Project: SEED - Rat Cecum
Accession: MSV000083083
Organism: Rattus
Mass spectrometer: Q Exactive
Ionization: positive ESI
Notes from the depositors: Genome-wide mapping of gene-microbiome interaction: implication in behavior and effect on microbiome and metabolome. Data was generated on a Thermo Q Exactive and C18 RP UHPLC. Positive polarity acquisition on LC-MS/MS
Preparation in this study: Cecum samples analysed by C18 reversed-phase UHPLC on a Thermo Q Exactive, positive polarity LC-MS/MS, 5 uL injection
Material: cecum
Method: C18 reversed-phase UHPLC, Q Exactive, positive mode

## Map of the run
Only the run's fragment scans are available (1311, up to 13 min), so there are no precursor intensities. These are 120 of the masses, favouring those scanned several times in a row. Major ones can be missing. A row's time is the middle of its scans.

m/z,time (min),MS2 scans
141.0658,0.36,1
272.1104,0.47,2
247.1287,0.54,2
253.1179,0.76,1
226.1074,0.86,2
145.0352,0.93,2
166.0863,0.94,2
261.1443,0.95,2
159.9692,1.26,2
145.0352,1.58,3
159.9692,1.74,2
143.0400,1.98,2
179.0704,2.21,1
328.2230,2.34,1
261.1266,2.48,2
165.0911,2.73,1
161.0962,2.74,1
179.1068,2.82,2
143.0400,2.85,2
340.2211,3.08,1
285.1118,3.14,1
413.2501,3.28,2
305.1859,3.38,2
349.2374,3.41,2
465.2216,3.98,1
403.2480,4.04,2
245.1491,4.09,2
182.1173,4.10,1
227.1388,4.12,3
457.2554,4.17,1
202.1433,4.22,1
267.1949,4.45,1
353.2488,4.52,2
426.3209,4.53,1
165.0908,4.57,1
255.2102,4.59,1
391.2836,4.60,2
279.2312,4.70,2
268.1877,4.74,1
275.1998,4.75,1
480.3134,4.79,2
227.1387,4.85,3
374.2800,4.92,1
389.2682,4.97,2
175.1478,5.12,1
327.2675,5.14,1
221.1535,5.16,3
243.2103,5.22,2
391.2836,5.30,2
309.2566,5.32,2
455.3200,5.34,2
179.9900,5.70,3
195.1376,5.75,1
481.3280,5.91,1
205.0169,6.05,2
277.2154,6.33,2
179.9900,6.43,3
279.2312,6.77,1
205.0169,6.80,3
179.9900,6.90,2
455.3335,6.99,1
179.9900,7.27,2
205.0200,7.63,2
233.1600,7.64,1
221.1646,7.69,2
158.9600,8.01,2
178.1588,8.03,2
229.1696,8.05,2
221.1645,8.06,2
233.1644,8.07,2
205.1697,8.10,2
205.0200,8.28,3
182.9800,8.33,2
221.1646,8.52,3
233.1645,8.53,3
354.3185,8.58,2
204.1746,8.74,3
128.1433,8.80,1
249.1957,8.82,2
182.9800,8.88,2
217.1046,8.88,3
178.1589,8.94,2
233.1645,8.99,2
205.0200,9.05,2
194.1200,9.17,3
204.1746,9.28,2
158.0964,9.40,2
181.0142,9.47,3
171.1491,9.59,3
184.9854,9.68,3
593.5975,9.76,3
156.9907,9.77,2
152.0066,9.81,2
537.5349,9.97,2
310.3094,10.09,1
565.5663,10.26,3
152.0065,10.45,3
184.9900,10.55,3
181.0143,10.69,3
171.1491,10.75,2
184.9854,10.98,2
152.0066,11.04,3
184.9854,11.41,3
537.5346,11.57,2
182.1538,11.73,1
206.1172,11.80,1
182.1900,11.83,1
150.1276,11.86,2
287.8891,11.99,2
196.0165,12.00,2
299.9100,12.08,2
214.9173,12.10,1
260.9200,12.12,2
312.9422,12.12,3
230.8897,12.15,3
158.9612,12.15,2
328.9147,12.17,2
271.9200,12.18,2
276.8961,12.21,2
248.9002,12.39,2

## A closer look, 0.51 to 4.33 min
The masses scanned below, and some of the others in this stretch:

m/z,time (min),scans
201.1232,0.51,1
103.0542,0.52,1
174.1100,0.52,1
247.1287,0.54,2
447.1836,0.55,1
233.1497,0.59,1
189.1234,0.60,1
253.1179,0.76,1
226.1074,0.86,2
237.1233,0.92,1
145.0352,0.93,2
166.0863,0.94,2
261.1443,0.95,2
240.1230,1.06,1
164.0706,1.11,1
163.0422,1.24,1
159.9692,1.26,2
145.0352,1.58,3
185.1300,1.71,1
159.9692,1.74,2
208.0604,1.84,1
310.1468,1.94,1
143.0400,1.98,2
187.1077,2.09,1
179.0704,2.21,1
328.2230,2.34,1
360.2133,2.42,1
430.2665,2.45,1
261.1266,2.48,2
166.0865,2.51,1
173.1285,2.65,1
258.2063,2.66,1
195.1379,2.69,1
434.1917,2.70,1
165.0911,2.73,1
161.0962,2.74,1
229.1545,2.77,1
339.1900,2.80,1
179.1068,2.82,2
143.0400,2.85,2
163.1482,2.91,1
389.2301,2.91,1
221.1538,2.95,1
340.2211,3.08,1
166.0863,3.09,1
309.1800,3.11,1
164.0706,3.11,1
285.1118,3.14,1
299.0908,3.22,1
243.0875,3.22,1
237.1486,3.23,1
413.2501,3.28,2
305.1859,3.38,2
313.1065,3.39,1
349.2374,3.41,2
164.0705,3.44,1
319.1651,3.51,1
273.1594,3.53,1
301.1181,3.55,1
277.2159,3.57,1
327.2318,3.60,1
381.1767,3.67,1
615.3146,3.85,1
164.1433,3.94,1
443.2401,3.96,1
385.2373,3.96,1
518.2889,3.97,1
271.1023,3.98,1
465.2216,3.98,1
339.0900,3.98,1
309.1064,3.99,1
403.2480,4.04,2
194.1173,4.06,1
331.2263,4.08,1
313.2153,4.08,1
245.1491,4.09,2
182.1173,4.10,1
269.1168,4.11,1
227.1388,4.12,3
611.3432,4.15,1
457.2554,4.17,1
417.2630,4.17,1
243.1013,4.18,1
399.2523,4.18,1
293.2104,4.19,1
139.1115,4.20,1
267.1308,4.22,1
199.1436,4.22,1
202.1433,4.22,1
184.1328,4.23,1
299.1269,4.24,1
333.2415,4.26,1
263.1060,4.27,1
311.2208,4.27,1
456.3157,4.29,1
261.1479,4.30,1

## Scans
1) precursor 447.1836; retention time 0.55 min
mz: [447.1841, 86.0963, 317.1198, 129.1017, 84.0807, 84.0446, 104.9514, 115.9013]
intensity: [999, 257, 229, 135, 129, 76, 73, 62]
Candidate ion formulas, none certain: C25H27N4O2S+ 0.21; C27H28ClN2O2+ 0.08. Small ions: 86.0963 C5H12N+, 84.0807 C5H10N+, 84.0446 C4H6NO+. Often a marker: 86.0963 (leucine or isoleucine immonium), 84.0807 (lysine or pipecolate immonium), 84.0446 (glutamate or glutamine fragment); isomers are possible.

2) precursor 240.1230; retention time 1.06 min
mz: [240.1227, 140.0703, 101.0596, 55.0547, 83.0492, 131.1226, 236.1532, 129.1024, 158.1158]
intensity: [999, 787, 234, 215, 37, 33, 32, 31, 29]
Ion formula C12H18NO4+; adduct and structure open. Estimated probability 0.99.
Assigned peaks:
  55.0547: C4H7+
  83.0492: C5H7O+
  101.0596: C5H9O2+
  140.0703: C7H10NO2+
  240.1227: precursor
Possible structures for C12H17NO4 [M+H]+ (probability):
  CCc1c(O)c(=O)ccn1CCCCC(=O)O (in silico) 0.17
  something else 0.83

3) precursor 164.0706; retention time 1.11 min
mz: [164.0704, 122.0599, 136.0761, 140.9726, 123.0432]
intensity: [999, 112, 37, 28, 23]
Ion formula C9H10NO2+; adduct and structure open. Estimated probability 0.97.
Assigned peaks:
  122.0599: C7H8NO+ (C2H2O lost)
  123.0432: C7H7O2+ (C2H3N lost)
  136.0761: C8H10NO+ (CO lost)
  164.0704: precursor
Possible structures for C9H9NO2 [M+H]+ (probability):
  4-Acetamidobenzaldehyde, CC(=O)Nc1ccc(C=O)cc1 0.19
  7-Hydroxy-3,4-dihydrocarbostyril, O=C1CCc2ccc(O)cc2N1 0.05
  something else 0.76

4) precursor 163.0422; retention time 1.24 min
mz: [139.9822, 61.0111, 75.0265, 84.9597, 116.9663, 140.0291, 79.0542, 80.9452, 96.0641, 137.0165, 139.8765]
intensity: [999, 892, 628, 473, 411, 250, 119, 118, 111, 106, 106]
Tentative composition C6H11O3S+. Much of the strong signal is not assigned to this ion.

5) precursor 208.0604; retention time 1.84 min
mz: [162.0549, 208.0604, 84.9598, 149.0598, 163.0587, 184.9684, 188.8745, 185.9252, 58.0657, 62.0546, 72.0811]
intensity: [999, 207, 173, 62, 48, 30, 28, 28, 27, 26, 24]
Likely formula C10H9NO4 ([M+H]+, ion C10H10NO4+). Estimated probability 0.91.
Assigned peaks:
  149.0598: C9H9O2+ (CHNO2 lost)
  162.0549: C9H8NO2+ (CH2O2 lost)
  208.0604: precursor

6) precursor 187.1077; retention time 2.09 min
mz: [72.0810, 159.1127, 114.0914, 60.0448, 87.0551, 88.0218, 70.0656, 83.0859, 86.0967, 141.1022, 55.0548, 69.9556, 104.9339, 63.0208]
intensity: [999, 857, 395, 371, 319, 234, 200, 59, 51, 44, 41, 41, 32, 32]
Ion formula C8H15N2O3+; adduct and structure open. Estimated probability 1.00. Class: Carboxylic acids and derivatives.
Assigned peaks:
  55.0548: C4H7+
  60.0448: C2H6NO+
  70.0656: C4H8N+
  72.0810: C4H10N+
  83.0859: C6H11+
  86.0967: C5H12N+
  87.0551: C3H7N2O+
  114.0914: C6H12NO+ (C2H3NO2 lost)
  141.1022: C7H13N2O+ (CH2O2 lost)
  159.1127: C7H15N2O2+ (CO lost)
Possible structures for C8H14N2O3 [M+H]+ (probability):
  3-(hydroxymethyl)-6-propan-2-ylpiperazine-2,5-dione, CC(C)C1NC(=O)C(CO)NC1=O 0.33
  something else 0.67

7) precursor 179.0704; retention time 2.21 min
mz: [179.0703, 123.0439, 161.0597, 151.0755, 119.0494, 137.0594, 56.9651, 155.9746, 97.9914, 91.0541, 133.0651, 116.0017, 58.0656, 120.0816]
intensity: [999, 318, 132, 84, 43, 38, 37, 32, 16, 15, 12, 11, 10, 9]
Likely formula C10H10O3 ([M+H]+, ion C10H11O3+). Estimated probability 0.93.
Assigned peaks:
  91.0541: C7H7+ (C3H4O3 lost)
  119.0494: C8H7O+ (C2H4O2 lost)
  123.0439: C7H7O2+ (C3H4O lost)
  137.0594: C8H9O2+ (C2H2O lost)
  151.0755: C9H11O2+ (CO lost)
  161.0597: C10H9O2+ (H2O lost)
  179.0703: precursor
Possible structures for C10H10O3 [M+H]+ (probability):
  5,6-dihydroxy-2-methyl-2,3-dihydroinden-1-one, CC1Cc2cc(O)c(O)cc2C1=O 0.18
  3-(3,4-dihydroxyphenyl)-2-methylprop-2-enal, CC(C=O)=Cc1ccc(O)c(O)c1 0.04
  6,7-dihydroxy-3,4-dihydro-2H-naphthalen-1-one, O=C1CCCc2cc(O)c(O)cc21 0.03
  something else 0.75

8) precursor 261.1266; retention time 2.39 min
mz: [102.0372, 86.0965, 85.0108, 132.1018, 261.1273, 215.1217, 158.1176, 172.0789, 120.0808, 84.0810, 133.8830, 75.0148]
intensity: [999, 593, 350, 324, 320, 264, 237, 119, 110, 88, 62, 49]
Likely formula C11H20N2O3S ([M+H]+, ion C11H21N2O3S+). Estimated probability 0.99. Class: Carboxylic acids and derivatives.
Assigned peaks:
  84.0810: C5H10N+
  85.0108: C4H5S+
  86.0965: C5H12N+
  102.0372: C4H8NS+
  120.0808: C8H10N+
  132.1018: C6H14NO2+
  158.1176: C8H16NO2+
  172.0789: C8H14NOS+ (C3H7NO2 lost)
  215.1217: C10H19N2OS+ (CH2O2 lost)
  261.1273: precursor

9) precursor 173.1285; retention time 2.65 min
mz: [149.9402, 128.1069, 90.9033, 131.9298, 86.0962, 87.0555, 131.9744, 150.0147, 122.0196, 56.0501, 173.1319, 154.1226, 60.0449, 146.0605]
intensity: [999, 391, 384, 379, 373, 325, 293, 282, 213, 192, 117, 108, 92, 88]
Ion formula C8H17N2O2+; adduct and structure open. A better scan would help confirm this. Much of the strong signal is not assigned to this ion.

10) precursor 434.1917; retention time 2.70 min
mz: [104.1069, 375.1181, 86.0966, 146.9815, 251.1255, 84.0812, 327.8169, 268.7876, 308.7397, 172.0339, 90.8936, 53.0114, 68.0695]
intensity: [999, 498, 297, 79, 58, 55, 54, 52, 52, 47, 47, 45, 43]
A weak lead: LPC 9:1;O, C17H34NO8P, [M+Na]+. Estimated probability 0.92.
Assigned peaks:
  84.0812: C5H10N+
  86.0966: C5H12N+
  104.1069: C5H14NO+
  146.9815: C2H5NaO4P+
  251.1255: C12H20NaO4+
  375.1181: C14H25NaO8P+ (C3H9N lost)

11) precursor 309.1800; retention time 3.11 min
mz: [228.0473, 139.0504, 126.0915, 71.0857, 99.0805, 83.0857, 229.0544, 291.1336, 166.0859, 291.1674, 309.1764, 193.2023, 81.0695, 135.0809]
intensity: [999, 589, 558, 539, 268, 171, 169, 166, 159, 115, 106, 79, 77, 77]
Tentative composition C16H25N2O4+. This ion alone may not settle the call. Estimated probability 0.67.
Assigned peaks:
  71.0857: C5H11+
  81.0695: C6H9+
  83.0857: C6H11+
  99.0805: C6H11O+
  126.0915: C7H12NO+
  135.0809: C9H11O+
  139.0504: C6H7N2O2+
  166.0859: C9H12NO2+

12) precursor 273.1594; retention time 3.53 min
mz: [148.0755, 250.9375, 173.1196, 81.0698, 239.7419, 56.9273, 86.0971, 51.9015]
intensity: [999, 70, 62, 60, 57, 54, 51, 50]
Tentative composition C16H21N2O2+. Estimated probability 0.72.
Assigned peaks:
  81.0698: C6H9+
  86.0971: C5H12N+
  148.0755: C9H10NO+

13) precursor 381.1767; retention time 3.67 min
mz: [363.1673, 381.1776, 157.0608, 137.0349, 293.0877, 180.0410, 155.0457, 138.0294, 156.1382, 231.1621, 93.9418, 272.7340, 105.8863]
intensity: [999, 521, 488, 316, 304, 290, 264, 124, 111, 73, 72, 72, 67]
Likely formula C17H24N4O6 ([M+H]+, ion C17H25N4O6+). Estimated probability 0.95.
Assigned peaks:
  137.0349: C6H5N2O2+
  138.0294: C5H4N3O2+
  155.0457: C6H7N2O3+
  156.1382: C9H18NO+
  157.0608: C6H9N2O3+
  180.0410: C7H6N3O3+
  293.0877: C12H13N4O5+ (C5H12O lost)
  363.1673: C17H23N4O5+ (H2O lost)
  381.1776: precursor

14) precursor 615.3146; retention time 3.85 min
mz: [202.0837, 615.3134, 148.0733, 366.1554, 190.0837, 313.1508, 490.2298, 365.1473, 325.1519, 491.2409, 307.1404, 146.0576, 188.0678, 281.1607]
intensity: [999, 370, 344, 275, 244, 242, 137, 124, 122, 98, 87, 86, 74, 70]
Tentatively Urobilinogen, CCC1=C(C)C(Cc2[nH]c(Cc3[nH]c(CC4NC(=O)C(C)=C4CC)c(C)c3CCC(=O)O)c(CCC(=O)O)c2C)NC1=O (C33H44N4O6, [M+Na]+). Estimated probability 0.68. Class: Tetrapyrroles and derivatives.
Assigned peaks:
  146.0576: C7H9NNaO+
  148.0733: C7H11NNaO+
  188.0678: C9H11NNaO2+
  190.0837: C9H13NNaO2+
  202.0837: C10H13NNaO2+
  281.1607: C13H21N4O3+
  325.1519: C17H22N2NaO3+
  365.1473: C19H22N2NaO4+
  366.1554: C19H23N2NaO4+•
  490.2298: C26H33N3NaO5+
  615.3134: precursor
Possible structures for C33H44N4O6 [M+Na]+ (probability):
  Urobilinogen, CCC1=C(C)C(Cc2[nH]c(Cc3[nH]c(CC4NC(=O)C(C)=C4CC)c(C)c3CCC(=O)O)c(CCC(=O)O)c2C)NC1=O 0.68
  CCC1=C(C)C(Cc2[nH]c(Cc3[nH]c(CC4NC(=O)C(CC)=C4C)c(C)c3CCC(=O)O)c(CCC(=O)O)c2C)NC1=O 0.08
  something else 0.24

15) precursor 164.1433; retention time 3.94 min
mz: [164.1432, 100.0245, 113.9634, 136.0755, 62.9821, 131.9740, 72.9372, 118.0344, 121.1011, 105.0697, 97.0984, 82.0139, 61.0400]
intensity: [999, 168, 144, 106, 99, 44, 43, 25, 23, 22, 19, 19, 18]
Ion formula C11H18N+; adduct and structure open. A better scan would help confirm this.

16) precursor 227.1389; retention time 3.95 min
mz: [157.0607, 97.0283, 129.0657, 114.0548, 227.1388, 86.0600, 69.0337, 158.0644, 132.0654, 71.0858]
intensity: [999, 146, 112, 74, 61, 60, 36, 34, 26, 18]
[M+H]+ of C11H18N2O3, probably pentobarbital, CCCC(C)C1(CC)C(=O)NC(=O)NC1=O. Estimated probability 0.74.
Assigned peaks:
  86.0600: C4H8NO+
  97.0283: C5H5O2+
  114.0548: C5H8NO2+
  129.0657: C5H9N2O2+ (C6H10O lost)
  157.0607: C6H9N2O3+ from *C1(CC)C(=O)NC(=O)NC1=O
  227.1388: precursor
Possible structures for C11H18N2O3 [M+H]+ (probability):
  pentobarbital, CCCC(C)C1(CC)C(=O)NC(=O)NC1=O 0.74
  something else 0.26

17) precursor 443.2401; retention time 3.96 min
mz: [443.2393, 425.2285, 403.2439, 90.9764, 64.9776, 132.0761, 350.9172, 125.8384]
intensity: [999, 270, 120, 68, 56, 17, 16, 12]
Ion formula C24H36NaO6+; adduct and structure open. A better scan would help confirm this. Estimated probability 0.94.
Assigned peaks:
  425.2285: C24H34NaO5+ (H2O lost)
  443.2393: precursor

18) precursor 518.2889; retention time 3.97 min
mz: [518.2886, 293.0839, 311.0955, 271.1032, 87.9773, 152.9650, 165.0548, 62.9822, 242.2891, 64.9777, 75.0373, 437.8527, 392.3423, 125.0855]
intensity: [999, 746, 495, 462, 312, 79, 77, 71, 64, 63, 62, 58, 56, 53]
Tentative composition C27H45NNaO5S+. A better scan would help confirm this. Estimated probability 0.64.
Assigned peaks:
  165.0548: C9H9O3+
  271.1032: C16H17NOS+•
  293.0839: C15H17O4S+
  311.0955: C15H19O5S+
  518.2886: precursor

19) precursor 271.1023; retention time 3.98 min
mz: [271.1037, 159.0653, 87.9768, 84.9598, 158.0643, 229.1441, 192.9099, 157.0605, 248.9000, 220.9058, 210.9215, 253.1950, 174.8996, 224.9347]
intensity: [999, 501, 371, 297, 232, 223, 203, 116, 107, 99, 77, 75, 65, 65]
Small ions: 157.0605 C6H9N2O3+.

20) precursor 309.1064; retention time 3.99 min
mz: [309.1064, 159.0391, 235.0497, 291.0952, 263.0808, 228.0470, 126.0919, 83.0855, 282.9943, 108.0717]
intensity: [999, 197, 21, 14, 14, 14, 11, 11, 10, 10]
Small ions: 126.0919 C7H12NO+, 83.0855 C6H11+.

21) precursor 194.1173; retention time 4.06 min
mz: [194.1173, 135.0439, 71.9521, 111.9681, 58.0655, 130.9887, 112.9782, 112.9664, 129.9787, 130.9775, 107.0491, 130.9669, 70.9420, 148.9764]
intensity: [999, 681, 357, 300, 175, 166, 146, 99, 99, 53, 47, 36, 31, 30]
Likely formula C11H16NO2 ([M]+, ion C11H16NO2+).

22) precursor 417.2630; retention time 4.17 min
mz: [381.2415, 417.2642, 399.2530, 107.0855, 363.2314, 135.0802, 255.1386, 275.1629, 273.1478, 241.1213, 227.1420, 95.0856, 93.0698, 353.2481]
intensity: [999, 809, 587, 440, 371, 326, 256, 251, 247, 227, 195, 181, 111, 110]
Ion formula C25H37O5+; adduct and structure open. Estimated probability 1.00.
Assigned peaks:
  93.0698: C7H9+
  95.0856: C7H11+
  107.0855: C8H11+
  135.0802: C9H11O+
  227.1420: C16H19O+
  241.1213: C16H17O2+
  255.1386: C17H19O2+
  273.1478: C17H21O3+
  275.1629: C17H23O3+
  353.2481: C24H33O2+ (CH2O2 + H2O lost)
  363.2314: C25H31O2+ (3 H2O lost)
  381.2415: C25H33O3+ (2 H2O lost)
  399.2530: C25H35O4+ (H2O lost)
  417.2642: precursor

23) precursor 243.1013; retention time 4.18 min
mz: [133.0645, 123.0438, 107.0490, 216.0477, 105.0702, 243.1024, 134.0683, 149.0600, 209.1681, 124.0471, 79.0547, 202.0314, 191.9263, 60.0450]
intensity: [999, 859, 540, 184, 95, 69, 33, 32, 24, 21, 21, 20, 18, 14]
[M+H]+ of Equol (C15H14O3); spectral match. Oc1ccc(C2COc3cc(O)ccc3C2)cc1. Belongs to Phenylpropanoids and polyketides > Isoflavonoids.
Assigned peaks:
  79.0547: C6H7+
  105.0702: C8H9+
  107.0490: C7H7O+ hydroxybenzyl
  123.0438: C7H7O2+
  133.0645: C9H9O+
  149.0600: C9H9O2+ from *C1COc2cc(O)ccc2C1
  243.1024: precursor

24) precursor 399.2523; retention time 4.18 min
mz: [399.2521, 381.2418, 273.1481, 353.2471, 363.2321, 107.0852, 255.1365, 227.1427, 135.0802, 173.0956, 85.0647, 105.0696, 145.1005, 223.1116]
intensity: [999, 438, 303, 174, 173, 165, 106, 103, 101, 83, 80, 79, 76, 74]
Ion formula C25H35O4+; adduct and structure open. Estimated probability 1.00. Class: Prenol lipids.
Assigned peaks:
  85.0647: C5H9O+
  105.0696: C8H9+
  107.0852: C8H11+
  135.0802: C9H11O+
  145.1005: C11H13+
  173.0956: C12H13O+
  223.1116: C16H15O+
  227.1427: C16H19O+
  273.1481: C17H21O3+
  353.2471: C24H33O2+ (CH2O2 lost)
  363.2321: C25H31O2+ (2 H2O lost)
  381.2418: C25H33O3+ (H2O lost)
  399.2521: precursor

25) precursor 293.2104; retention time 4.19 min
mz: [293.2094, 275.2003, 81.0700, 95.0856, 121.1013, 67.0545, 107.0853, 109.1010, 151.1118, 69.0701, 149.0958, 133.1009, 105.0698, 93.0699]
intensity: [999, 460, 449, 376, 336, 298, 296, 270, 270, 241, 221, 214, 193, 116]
Ion formula C18H29O3+; adduct and structure open. Estimated probability 1.00. Class: Fatty Acyls.
Assigned peaks:
  67.0545: C5H7+
  69.0701: C5H9+
  81.0700: C6H9+
  93.0699: C7H9+
  95.0856: C7H11+
  105.0698: C8H9+
  107.0853: C8H11+
  109.1010: C8H13+
  121.1013: C9H13+
  133.1009: C10H13+
  149.0958: C10H13O+
  151.1118: C10H15O+
  275.2003: C18H27O2+ (H2O lost)
  293.2094: precursor

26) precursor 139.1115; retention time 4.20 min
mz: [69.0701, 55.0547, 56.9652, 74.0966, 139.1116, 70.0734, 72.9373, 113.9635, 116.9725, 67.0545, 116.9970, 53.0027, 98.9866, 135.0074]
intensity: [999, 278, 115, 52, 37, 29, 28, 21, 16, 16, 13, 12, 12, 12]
Ion formula C9H15O+; adduct and structure open. Estimated probability 0.99.
Assigned peaks:
  55.0547: C4H7+ (C5H8O lost)
  69.0701: C5H9+ (C4H6O lost)
  139.1116: precursor

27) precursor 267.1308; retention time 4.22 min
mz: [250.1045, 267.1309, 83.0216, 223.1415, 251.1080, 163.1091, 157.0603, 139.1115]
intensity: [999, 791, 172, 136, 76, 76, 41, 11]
Likely formula C11H20N2O4 ([M+Na]+, ion C11H20N2NaO4+). Estimated probability 0.98.
Assigned peaks:
  157.0603: C6H9N2O3+
  163.1091: C9H16NaO+
  223.1415: C10H20N2NaO2+ (CO2 lost)
  250.1045: C11H17NNaO4+ (NH3 lost)
  267.1309: precursor
Possible structures for C11H20N2O4 [M+Na]+ (probability):
  2-(carbamoylcarbamoyl)-2-ethyl-3-methylhexanoic acid, CCCC(C)C(CC)(C(=O)O)C(=O)NC(N)=O 0.25
  something else 0.75

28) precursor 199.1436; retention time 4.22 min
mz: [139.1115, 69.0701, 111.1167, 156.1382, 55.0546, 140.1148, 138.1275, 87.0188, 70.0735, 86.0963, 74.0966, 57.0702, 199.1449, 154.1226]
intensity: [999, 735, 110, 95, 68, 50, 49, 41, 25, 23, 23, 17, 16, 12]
Ion formula C10H19N2O2+; adduct and structure open. Estimated probability 1.00.
Assigned peaks:
  55.0546: C4H7+
  69.0701: C5H9+
  87.0188: C2H3N2O2+
  111.1167: C8H15+ (C2H4N2O2 lost)
  138.1275: C9H16N+ (CH3NO2 lost)
  139.1115: C9H15O+ (CH4N2O lost)
  156.1382: C9H18NO+ (HNCO lost)
  199.1449: precursor

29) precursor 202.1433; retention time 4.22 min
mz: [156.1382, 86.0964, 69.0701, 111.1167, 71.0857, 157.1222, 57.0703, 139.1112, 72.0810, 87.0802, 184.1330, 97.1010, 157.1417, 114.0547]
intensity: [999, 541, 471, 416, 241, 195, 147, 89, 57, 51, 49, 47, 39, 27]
Likely formula C10H19NO3 ([M+H]+, ion C10H20NO3+). Estimated probability 0.99.
Assigned peaks:
  57.0703: C4H9+
  69.0701: C5H9+
  71.0857: C5H11+
  72.0810: C4H10N+
  86.0964: C5H12N+
  87.0802: C5H11O+
  97.1010: C7H13+
  111.1167: C8H15+ (C2H5NO3 lost)
  139.1112: C9H15O+ (CH5NO2 lost)
  156.1382: C9H18NO+ (CH2O2 lost)
  157.1222: C9H17O2+ (CH3NO lost)
  184.1330: C10H18NO2+ (H2O lost)

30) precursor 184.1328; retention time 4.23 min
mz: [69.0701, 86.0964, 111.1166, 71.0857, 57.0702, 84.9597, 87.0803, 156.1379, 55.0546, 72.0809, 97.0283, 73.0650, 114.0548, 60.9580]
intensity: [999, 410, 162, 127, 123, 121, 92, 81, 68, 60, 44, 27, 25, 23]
Comes out with scan 29, and the two masses fit one molecule, C10H19NO3, as [M+H]+ there and [M+H-H2O]+ here. The ion is then C10H18NO2+.
Assigned peaks:
  55.0546: C4H7+
  57.0702: C4H9+
  69.0701: C5H9+
  71.0857: C5H11+
  72.0809: C4H10N+
  86.0964: C5H12N+ (C5H6O2 lost)
  87.0803: C5H11O+ (C5H7NO lost)
  97.0283: C5H5O2+ (C5H13N lost)
  111.1166: C8H15+ (C2H3NO2 lost)
  156.1379: C9H18NO+ (CO lost)

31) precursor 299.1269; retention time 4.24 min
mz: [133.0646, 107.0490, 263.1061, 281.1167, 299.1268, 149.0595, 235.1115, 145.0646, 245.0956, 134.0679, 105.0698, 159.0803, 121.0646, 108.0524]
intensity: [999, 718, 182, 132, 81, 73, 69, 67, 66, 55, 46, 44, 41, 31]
[M+H]+ of Enterolactone (C18H18O4); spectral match. c1cc(O)cc(CC2C(=O)OCC2Cc2cccc(O)c2)c1.
Assigned peaks:
  105.0698: C8H9+
  107.0490: C7H7O+ from *Cc1cccc(O)c1
  121.0646: C8H9O+
  133.0646: C9H9O+
  145.0646: C10H9O+
  149.0595: C9H9O2+
  159.0803: C11H11O+
  235.1115: C17H15O+ (CH2O2 + H2O lost)
  245.0956: C18H13O+ (3 H2O lost)
  263.1061: C18H15O2+ (2 H2O lost)
  281.1167: C18H17O3+ (H2O lost)
  299.1268: precursor

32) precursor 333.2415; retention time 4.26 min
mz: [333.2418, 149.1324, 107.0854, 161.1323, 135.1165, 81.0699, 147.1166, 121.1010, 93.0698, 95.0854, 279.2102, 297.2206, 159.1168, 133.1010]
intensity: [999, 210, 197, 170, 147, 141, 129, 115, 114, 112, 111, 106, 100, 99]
Likely formula C21H32O3 ([M+H]+, ion C21H33O3+). Estimated probability 0.93. Class: Steroids and steroid derivatives.
Assigned peaks:
  81.0699: C6H9+
  93.0698: C7H9+
  95.0854: C7H11+
  107.0854: C8H11+
  121.1010: C9H13+
  133.1010: C10H13+
  135.1165: C10H15+
  147.1166: C11H15+
  149.1324: C11H17+
  159.1168: C12H15+
  161.1323: C12H17+
  279.2102: C21H27+ (3 H2O lost)
  297.2206: C21H29O+ (2 H2O lost)
  333.2418: precursor
Possible structures for C21H32O3 [M+H]+ (probability):
  CC12CCC3C(CCC4CC(O)CCC43C)C1CC=C2C(=O)CO (in silico) 0.10
  Alfaxalone, CC(=O)C1CCC2C3CCC4CC(O)CCC4(C)C3C(=O)CC12C 0.07
  CC(=O)C1=CC(O)C2C3CCC4CC(O)CCC4(C)C3CCC12C 0.06
  CC(=O)C1CC2C3CCC4CC(O)CCC4(C)C3CCC2(C)C1=O 0.04
  CC(=O)C12OC1CC1C3CCC4CC(O)CCC4(C)C3CCC12C 0.03
  something else 0.70

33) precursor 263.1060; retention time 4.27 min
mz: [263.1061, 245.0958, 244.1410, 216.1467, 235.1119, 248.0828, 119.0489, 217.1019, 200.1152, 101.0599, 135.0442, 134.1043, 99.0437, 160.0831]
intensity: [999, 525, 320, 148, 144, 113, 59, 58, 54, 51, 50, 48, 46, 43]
Elutes with scan 31, and the two masses fit one molecule, C18H18O4, as [M+H]+ there and [M+H-2H2O]+ here. That would make the ion C18H15O2+.
Assigned peaks:
  99.0437: C5H7O2+
  119.0489: C8H7O+
  135.0442: C8H7O2+
  217.1019: C17H13+ (CH2O2 lost)
  235.1119: C17H15O+ (CO lost)
  245.0958: C18H13O+ (H2O lost)
  248.0828: C17H12O2+•
  263.1061: precursor
Possible structures for C18H14O2 [M+H]+ (probability):
  5,6-dihydrobenzo[a]anthracene-3,9-diol, Oc1ccc2c(c1)CCc1cc3cc(O)ccc3cc1-2 0.11
  something else 0.89

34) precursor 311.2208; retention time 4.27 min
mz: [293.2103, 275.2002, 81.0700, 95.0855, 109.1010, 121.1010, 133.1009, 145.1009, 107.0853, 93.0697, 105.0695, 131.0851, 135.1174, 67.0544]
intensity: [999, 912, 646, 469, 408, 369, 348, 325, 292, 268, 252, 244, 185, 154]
Ion formula C18H31O4+; adduct and structure open. Estimated probability 1.00. Class: Fatty Acyls.
Assigned peaks:
  67.0544: C5H7+
  81.0700: C6H9+
  93.0697: C7H9+
  95.0855: C7H11+
  105.0695: C8H9+
  107.0853: C8H11+
  109.1010: C8H13+
  121.1010: C9H13+
  131.0851: C10H11+
  133.1009: C10H13+
  135.1174: C10H15+
  145.1009: C11H13+
  275.2002: C18H27O2+ (2 H2O lost)
  293.2103: C18H29O3+ (H2O lost)

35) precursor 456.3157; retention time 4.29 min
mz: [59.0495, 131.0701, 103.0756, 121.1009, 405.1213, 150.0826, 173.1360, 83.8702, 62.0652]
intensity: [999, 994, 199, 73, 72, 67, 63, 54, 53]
Likely formula C21H42O9 ([M+NH4]+, ion C21H46NO9+). Estimated probability 0.97.
Assigned peaks:
  59.0495: C3H7O+
  103.0756: C5H11O2+
  121.1009: C9H13+
  131.0701: C6H11O3+
Possible structures for C21H42O9 [M+NH4]+ (probability):
  CC(O)COC(C)COC(C)COC(C)COC(C)COC(C)COC(C)C(=O)O (in silico) 0.15
  CC(O)COC(C)COC(C)COC(C)COC(C)COC(C)COCCC(=O)O 0.05
  something else 0.80

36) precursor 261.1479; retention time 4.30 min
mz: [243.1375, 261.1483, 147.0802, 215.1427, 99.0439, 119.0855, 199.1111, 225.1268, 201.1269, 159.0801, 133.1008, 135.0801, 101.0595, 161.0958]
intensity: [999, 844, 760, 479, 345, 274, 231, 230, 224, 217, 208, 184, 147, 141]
Likely formula C16H20O3 ([M+H]+, ion C16H21O3+). Estimated probability 0.81.
Assigned peaks:
  99.0439: C5H7O2+
  101.0595: C5H9O2+
  119.0855: C9H11+
  133.1008: C10H13+
  135.0801: C9H11O+
  147.0802: C10H11O+
  159.0801: C11H11O+
  161.0958: C11H13O+
  199.1111: C14H15O+ (C2H6O2 lost)
  201.1269: C14H17O+ (C2H4O2 lost)
  215.1427: C15H19O+ (CH2O2 lost)
  225.1268: C16H17O+ (2 H2O lost)
  243.1375: C16H19O2+ (H2O lost)
  261.1483: precursor
Possible structures (probability):
  CC(O)C=CC1C=CC(=O)C1=CCCCCCC(=O)O as [M+H-H2O]+ 0.07
  CC=CCC1C=CC(=O)C1=CCC1CCCC(=O)O1 as [M+H]+ 0.05
  something else 0.88

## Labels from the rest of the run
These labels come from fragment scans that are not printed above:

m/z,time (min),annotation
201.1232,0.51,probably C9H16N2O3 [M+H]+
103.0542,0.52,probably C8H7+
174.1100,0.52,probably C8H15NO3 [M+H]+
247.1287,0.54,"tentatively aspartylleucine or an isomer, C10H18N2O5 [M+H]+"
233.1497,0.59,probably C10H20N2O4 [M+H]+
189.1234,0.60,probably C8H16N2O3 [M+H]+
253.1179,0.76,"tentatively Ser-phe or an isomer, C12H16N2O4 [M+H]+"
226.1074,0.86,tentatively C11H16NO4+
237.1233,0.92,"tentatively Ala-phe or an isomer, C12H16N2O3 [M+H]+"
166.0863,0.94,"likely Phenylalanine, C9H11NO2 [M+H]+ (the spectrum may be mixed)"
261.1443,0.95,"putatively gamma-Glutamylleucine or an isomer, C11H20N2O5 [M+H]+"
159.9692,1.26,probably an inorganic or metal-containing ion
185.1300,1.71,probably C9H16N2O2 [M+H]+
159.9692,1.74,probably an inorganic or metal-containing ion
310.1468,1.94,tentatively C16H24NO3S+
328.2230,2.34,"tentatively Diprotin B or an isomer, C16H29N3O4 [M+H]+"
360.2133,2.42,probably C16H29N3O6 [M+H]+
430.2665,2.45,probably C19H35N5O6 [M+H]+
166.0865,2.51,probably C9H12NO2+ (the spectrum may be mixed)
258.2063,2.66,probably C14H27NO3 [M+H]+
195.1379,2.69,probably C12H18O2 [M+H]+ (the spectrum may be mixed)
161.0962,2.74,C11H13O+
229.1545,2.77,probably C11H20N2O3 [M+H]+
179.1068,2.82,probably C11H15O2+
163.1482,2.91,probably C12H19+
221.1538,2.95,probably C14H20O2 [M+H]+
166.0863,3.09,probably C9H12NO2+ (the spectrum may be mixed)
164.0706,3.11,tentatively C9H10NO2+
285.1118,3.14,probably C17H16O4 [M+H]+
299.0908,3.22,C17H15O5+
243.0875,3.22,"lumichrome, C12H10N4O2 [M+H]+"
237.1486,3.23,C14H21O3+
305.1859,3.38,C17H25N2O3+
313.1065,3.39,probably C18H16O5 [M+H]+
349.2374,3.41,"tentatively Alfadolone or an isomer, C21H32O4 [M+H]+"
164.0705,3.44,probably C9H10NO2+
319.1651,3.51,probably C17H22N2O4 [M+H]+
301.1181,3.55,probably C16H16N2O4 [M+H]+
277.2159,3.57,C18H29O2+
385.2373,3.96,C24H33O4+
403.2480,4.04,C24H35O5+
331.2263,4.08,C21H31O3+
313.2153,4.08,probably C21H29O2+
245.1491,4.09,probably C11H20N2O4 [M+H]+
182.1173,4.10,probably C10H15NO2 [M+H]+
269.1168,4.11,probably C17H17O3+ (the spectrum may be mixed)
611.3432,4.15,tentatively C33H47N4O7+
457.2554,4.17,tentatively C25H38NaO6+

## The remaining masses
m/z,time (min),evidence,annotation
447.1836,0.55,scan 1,no label
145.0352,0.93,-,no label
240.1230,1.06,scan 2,C12H18NO4+
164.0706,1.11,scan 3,C9H10NO2+
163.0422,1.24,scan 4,tentatively C6H11O3S+ (the spectrum may be mixed)
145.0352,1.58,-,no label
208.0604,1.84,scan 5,probably C10H9NO4 [M+H]+
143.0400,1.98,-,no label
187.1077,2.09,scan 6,C8H15N2O3+
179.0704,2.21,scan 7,probably C10H10O3 [M+H]+
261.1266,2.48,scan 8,probably C11H20N2O3S [M+H]+
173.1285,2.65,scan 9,probably C8H17N2O2+ (the spectrum may be mixed)
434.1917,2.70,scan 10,"tentatively LPC 9:1;O, C17H34NO8P [M+Na]+"
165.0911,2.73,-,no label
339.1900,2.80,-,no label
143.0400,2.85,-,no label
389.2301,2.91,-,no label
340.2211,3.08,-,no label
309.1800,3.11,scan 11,tentatively C16H25N2O4+
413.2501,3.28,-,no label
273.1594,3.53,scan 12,tentatively C16H21N2O2+
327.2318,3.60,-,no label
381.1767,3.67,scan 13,probably C17H24N4O6 [M+H]+
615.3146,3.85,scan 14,"tentatively Urobilinogen, C33H44N4O6 [M+Na]+"
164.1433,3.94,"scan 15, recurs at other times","probably C11H18N+ (perhaps background, or a peak's tail)"
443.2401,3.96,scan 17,probably C24H36NaO6+
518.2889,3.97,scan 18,tentatively C27H45NNaO5S+
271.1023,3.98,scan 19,no label
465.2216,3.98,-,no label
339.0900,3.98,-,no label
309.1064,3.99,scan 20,no label
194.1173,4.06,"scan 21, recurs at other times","probably C11H16NO2 [M]+ (perhaps background, or a peak's tail)"
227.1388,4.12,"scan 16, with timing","likely pentobarbital, C11H18N2O3 [M+H]+, though it may just be [M+H-H2O]+ of the molecule that gives 245.1491 (C11H20N2O4)"
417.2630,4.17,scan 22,C25H37O5+
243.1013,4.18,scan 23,"putatively Equol, C15H14O3 [M+H]+"
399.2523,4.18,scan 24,C25H35O4+
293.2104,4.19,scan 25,C18H29O3+
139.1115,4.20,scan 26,C9H15O+
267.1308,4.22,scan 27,probably C11H20N2O4 [M+Na]+
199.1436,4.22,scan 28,C10H19N2O2+
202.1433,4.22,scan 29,probably C10H19NO3 [M+H]+
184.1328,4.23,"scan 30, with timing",probably [M+H-H2O]+ of the molecule that gives 202.1433 (C10H19NO3)
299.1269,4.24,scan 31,"putatively Enterolactone, C18H18O4 [M+H]+"
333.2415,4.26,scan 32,probably C21H32O3 [M+H]+
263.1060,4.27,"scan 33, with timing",probably [M+H-2H2O]+ of the molecule that gives 299.1269 (putatively Enterolactone)
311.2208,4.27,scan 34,C18H31O4+
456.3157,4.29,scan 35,probably C21H42O9 [M+NH4]+
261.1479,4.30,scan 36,probably C16H20O3 [M+H]+

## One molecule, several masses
- At 4.22 min, 2 masses probably come from one molecule, C10H19NO3: 202.1433 [M+H]+ and 184.1328 [M+H-H2O]+.
- At 4.24 min, 2 masses probably come from one molecule, putatively Enterolactone (C18H18O4): 299.1269 [M+H]+ and 263.1060 [M+H-2H2O]+.